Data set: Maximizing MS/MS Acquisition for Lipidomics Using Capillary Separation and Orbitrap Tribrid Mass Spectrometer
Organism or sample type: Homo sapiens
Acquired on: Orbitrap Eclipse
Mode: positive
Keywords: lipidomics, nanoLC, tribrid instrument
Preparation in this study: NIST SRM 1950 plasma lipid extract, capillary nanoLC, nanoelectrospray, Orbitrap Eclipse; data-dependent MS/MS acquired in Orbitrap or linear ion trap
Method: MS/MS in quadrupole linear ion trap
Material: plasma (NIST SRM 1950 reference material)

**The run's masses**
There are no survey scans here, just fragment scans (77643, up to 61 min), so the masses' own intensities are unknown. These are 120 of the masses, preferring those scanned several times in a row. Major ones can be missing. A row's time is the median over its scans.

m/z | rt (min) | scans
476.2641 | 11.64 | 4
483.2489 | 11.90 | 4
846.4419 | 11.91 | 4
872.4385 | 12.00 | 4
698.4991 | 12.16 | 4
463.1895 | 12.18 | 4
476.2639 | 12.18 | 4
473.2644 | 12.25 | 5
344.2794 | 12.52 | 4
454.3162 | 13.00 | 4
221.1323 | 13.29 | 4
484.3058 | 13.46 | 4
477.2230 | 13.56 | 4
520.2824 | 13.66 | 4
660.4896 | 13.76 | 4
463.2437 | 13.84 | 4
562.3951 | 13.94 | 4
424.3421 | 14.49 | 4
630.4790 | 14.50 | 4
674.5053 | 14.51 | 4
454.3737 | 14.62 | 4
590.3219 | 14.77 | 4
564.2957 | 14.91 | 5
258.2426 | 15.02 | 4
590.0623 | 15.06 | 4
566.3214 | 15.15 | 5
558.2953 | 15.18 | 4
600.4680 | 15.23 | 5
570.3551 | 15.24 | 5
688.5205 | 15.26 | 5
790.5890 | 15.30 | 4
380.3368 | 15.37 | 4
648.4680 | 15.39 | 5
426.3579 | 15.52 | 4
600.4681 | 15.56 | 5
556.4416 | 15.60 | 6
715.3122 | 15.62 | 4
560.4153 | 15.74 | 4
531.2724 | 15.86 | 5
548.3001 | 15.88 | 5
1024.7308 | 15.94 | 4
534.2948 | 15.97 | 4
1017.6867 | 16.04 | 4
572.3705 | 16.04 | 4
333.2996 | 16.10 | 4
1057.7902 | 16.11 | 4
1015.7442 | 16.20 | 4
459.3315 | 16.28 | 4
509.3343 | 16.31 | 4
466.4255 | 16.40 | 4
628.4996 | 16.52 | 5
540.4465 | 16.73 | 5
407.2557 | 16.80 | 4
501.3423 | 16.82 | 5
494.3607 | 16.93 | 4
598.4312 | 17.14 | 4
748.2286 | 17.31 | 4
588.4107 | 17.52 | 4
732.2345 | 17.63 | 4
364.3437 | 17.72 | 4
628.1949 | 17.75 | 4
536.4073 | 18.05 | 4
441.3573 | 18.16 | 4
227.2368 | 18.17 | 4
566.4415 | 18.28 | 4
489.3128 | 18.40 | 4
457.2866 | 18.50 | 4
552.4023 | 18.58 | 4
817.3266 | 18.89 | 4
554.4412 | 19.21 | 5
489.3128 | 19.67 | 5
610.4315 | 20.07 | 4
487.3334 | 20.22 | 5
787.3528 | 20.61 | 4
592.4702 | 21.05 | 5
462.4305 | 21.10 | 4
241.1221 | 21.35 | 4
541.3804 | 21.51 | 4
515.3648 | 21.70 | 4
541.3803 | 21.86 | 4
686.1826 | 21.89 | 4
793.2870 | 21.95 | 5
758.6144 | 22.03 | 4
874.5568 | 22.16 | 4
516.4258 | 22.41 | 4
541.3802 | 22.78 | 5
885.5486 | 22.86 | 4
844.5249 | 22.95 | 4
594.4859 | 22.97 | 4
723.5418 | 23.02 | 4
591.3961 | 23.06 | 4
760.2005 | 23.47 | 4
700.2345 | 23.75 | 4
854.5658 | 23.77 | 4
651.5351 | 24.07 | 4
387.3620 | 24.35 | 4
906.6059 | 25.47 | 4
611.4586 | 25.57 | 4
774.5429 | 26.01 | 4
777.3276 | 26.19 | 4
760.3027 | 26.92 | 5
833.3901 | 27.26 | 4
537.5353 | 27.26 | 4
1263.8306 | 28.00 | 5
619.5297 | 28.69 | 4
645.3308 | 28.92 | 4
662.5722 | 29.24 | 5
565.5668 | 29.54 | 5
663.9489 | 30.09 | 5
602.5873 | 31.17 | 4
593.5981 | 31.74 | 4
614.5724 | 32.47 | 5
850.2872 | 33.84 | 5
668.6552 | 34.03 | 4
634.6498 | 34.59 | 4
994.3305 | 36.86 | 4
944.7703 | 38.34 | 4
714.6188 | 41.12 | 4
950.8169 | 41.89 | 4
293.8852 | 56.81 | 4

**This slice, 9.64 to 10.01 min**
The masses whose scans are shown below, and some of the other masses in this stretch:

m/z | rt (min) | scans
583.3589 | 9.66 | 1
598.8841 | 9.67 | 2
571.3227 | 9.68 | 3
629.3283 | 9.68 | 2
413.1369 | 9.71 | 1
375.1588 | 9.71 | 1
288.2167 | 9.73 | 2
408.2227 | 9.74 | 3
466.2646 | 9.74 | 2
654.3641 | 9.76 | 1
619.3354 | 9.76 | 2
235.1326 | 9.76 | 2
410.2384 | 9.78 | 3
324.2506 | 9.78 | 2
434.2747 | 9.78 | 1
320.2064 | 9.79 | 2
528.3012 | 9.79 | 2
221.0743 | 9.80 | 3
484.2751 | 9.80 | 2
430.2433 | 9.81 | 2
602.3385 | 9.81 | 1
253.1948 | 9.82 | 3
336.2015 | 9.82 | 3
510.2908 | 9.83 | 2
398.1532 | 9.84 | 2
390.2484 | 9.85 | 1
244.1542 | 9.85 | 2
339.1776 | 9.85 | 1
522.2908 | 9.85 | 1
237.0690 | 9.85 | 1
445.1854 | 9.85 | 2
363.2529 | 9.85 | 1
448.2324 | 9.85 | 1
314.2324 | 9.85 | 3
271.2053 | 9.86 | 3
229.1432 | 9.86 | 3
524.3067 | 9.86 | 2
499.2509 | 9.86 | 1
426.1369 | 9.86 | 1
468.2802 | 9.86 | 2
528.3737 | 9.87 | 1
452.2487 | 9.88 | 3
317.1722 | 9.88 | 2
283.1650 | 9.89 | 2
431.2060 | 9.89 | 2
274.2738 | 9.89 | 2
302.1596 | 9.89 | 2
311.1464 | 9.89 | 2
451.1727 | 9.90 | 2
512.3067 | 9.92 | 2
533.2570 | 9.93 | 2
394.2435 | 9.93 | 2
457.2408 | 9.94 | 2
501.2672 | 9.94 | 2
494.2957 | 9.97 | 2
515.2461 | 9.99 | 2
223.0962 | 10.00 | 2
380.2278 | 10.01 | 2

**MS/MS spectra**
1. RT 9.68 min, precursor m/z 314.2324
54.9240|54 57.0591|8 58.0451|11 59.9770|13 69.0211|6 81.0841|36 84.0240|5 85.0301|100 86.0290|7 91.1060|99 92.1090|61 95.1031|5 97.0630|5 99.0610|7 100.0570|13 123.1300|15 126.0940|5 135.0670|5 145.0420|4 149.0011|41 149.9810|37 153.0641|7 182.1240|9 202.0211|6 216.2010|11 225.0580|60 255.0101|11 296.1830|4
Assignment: Best ion formula, uncertain: C17H32NO4+. Much of the strong signal is not assigned to this ion.

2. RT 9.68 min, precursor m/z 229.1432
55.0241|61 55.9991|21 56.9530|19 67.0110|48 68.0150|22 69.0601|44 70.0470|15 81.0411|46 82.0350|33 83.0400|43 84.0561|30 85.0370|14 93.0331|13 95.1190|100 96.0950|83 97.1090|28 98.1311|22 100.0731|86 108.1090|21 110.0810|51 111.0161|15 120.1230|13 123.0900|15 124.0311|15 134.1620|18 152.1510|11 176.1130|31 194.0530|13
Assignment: Composition C12H21O4+; not identified further. This scan alone may not settle the call. Much of the strong signal is not assigned to this ion.

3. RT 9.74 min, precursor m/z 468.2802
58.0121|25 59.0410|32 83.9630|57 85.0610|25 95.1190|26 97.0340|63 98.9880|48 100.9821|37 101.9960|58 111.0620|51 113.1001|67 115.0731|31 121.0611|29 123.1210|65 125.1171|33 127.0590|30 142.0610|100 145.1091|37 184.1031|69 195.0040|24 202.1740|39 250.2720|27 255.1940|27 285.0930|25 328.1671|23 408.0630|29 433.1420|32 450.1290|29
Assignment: Formula: undetermined. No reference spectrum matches.

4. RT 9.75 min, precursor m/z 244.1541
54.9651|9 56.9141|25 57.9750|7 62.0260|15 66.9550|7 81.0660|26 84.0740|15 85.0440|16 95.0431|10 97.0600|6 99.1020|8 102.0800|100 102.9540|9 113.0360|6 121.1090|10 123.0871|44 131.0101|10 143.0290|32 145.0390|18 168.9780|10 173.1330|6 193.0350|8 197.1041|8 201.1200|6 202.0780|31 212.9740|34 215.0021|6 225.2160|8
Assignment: Best ion formula, uncertain: C12H22NO4+. This scan alone may not settle the call. Much of the strong signal is not assigned to this ion.

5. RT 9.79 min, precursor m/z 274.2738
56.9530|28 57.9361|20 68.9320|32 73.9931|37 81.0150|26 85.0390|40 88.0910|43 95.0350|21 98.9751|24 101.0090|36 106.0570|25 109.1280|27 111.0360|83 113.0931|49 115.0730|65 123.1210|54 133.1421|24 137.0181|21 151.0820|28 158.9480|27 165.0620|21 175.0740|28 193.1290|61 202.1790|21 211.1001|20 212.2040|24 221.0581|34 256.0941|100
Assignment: Best ion formula, uncertain: C16H36NO2+.

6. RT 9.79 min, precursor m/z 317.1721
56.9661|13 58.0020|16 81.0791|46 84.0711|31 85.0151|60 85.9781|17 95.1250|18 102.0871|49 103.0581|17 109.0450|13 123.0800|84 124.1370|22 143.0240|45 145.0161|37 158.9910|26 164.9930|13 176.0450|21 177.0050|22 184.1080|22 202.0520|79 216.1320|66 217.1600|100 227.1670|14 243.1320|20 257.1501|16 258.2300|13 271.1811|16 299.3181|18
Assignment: Best ion formula, uncertain: C17H26NaO4+. This ion alone may not settle the call.

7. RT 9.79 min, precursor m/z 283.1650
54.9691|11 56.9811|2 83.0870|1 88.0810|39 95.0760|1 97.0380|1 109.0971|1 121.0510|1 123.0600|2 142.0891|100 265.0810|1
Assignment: Best ion formula, uncertain: C14H23N2O4+. This scan alone may not settle the call. Much of the strong signal is not assigned to this ion.

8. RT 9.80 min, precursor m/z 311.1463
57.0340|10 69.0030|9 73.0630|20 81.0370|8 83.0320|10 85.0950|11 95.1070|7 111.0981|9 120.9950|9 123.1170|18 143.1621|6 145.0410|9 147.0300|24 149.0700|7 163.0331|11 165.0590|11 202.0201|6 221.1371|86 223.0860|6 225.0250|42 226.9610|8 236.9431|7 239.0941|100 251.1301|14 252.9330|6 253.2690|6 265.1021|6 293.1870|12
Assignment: Best ion formula, uncertain: C14H24NaO6+.

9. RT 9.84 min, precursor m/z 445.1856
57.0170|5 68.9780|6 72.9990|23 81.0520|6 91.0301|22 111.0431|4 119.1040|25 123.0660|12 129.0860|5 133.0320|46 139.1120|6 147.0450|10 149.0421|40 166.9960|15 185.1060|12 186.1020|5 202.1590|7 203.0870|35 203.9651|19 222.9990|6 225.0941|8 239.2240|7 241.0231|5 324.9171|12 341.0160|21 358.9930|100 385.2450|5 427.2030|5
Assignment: Reads as siloxane background ion. This scan alone may not settle the call.

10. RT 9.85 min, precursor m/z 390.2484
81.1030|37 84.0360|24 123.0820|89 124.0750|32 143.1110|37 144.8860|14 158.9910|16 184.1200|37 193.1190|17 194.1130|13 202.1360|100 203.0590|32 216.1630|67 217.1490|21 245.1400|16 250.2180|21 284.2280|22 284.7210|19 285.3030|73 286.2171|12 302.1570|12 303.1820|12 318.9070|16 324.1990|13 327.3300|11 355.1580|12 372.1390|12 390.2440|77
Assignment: Formula: undetermined. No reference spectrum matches.

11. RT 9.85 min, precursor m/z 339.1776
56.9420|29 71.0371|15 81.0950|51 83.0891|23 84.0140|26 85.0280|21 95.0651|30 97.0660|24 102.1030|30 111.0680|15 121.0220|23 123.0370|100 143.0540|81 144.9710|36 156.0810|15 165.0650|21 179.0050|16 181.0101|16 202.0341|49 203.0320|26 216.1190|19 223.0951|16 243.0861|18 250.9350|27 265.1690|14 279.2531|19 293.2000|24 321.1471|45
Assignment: Best ion formula, uncertain: C16H28NaO6+.

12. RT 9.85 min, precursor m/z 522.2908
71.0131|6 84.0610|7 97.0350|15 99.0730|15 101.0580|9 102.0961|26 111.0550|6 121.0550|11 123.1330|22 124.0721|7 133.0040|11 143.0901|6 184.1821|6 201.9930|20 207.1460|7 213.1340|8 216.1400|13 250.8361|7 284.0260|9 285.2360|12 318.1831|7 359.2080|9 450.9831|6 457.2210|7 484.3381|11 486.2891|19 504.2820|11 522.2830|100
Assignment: Formula: undetermined. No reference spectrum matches.

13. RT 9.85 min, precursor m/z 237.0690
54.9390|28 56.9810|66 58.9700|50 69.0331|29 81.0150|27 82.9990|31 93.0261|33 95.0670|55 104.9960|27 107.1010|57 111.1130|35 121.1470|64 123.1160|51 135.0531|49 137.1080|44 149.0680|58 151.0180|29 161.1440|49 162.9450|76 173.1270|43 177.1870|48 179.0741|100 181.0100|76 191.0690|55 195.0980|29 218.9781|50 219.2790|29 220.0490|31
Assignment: Formula: undetermined. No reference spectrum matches.

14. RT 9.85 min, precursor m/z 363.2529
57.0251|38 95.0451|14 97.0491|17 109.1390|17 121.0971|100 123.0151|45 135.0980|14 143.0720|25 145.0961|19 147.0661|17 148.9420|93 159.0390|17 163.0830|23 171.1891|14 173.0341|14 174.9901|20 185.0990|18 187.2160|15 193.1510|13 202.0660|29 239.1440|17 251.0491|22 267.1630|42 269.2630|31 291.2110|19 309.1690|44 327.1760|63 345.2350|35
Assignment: Best ion formula, uncertain: C22H35O4+. Much of the strong signal is not assigned to this ion.

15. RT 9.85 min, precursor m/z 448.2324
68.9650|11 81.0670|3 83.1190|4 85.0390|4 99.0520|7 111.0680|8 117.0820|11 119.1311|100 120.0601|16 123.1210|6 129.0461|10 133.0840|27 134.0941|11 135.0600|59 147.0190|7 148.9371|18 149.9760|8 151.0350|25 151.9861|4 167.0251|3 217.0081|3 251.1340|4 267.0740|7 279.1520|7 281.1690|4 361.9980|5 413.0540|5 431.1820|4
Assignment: Best ion formula, uncertain: C24H34NO7+. This scan alone may not settle the call. Much of the strong signal is not assigned to this ion.

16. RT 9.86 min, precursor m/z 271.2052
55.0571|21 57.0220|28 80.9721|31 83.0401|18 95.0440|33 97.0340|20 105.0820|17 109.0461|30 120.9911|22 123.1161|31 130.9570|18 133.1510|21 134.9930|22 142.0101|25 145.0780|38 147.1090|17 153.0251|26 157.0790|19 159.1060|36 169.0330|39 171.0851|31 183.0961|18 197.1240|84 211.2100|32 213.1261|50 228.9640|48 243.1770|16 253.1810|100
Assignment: Formula: undetermined. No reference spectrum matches.

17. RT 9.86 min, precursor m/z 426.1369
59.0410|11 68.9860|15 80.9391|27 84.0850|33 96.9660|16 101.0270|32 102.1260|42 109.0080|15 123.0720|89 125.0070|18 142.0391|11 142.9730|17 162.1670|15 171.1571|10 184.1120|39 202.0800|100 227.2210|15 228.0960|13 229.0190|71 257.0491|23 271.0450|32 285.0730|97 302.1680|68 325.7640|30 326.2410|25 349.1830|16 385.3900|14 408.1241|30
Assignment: Precursor loses H2O to 408.1241. Formula: undetermined. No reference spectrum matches.

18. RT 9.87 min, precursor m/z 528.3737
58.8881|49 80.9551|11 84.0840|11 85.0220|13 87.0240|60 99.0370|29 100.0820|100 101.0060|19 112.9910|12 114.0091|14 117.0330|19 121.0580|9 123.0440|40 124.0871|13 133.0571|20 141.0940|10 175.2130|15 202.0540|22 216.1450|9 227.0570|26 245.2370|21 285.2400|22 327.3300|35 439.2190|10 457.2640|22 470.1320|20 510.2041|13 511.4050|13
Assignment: Formula: undetermined. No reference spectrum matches.

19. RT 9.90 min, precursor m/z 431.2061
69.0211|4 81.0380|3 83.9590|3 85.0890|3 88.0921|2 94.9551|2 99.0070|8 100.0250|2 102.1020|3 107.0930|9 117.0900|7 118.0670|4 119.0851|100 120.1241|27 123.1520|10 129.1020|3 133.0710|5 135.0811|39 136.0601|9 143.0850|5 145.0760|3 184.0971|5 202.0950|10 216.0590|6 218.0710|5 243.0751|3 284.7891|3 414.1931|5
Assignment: Composition C24H31O7+; not identified further.
Peak formulas, by exact mass:
- 99.0070 C4H3O3+
- 117.0900 C6H13O2+
- 119.0851 C9H11+
- 135.0811 C9H11O+
- 143.0850 C11H11+

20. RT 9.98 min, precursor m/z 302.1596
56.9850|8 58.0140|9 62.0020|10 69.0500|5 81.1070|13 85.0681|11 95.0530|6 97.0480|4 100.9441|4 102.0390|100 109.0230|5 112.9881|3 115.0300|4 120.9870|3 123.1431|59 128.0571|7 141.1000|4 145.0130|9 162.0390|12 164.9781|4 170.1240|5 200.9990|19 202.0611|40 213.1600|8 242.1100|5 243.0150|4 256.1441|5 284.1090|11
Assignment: Composition C14H24NO6+; not identified further. This scan alone may not settle the call. Much of the strong signal is not assigned to this ion.

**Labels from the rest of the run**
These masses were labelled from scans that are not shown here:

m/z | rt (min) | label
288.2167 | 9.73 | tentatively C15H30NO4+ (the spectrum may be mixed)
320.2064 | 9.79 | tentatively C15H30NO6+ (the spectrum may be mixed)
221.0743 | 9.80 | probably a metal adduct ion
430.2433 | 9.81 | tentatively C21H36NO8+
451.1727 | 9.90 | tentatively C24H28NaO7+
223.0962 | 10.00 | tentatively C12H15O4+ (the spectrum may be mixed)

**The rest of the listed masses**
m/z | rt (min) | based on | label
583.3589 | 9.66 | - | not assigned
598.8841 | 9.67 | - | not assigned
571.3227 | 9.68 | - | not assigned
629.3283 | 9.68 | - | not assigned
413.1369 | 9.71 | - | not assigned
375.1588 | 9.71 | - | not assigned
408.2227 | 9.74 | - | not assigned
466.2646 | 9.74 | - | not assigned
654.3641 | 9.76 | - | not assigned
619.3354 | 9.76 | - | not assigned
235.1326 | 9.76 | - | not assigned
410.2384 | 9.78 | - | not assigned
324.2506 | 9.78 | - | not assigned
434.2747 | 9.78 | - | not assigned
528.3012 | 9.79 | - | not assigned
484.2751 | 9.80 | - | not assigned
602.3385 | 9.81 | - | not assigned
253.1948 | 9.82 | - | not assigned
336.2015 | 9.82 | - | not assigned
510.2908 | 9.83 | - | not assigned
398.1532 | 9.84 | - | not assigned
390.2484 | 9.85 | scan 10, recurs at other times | not assigned (perhaps background, or a peak's tail)
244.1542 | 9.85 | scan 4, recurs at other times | tentatively C12H22NO4+ (the spectrum may be mixed) (perhaps background, or a peak's tail)
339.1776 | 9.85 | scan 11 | tentatively C16H28NaO6+
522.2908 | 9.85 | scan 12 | not assigned
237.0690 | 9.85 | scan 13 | not assigned
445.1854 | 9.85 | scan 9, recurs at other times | probably a siloxane background ion (perhaps background, or a peak's tail)
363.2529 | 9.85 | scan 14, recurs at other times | tentatively C22H35O4+ (the spectrum may be mixed) (perhaps background, or a peak's tail)
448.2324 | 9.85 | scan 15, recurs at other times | tentatively C24H34NO7+ (the spectrum may be mixed) (perhaps background, or a peak's tail)
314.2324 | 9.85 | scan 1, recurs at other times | tentatively C17H32NO4+ (the spectrum may be mixed) (perhaps background, or a peak's tail)
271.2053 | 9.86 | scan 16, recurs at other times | not assigned (perhaps background, or a peak's tail)
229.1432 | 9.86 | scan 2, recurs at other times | probably C12H21O4+ (the spectrum may be mixed) (perhaps background, or a peak's tail)
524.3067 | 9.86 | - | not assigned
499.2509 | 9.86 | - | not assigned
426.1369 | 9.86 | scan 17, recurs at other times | not assigned (perhaps background, or a peak's tail)
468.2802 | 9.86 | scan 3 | not assigned
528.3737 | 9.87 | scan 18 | not assigned
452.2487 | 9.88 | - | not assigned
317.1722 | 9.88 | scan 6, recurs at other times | tentatively C17H26NaO4+ (perhaps background, or a peak's tail)
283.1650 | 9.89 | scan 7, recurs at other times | tentatively C14H23N2O4+ (the spectrum may be mixed) (perhaps background, or a peak's tail)
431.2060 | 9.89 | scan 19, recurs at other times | C24H31O7+ (perhaps background, or a peak's tail)
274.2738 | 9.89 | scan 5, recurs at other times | tentatively C16H36NO2+ (perhaps background, or a peak's tail)
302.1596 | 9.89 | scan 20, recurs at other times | probably C14H24NO6+ (the spectrum may be mixed) (perhaps background, or a peak's tail)
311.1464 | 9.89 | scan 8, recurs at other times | tentatively C14H24NaO6+ (perhaps background, or a peak's tail)
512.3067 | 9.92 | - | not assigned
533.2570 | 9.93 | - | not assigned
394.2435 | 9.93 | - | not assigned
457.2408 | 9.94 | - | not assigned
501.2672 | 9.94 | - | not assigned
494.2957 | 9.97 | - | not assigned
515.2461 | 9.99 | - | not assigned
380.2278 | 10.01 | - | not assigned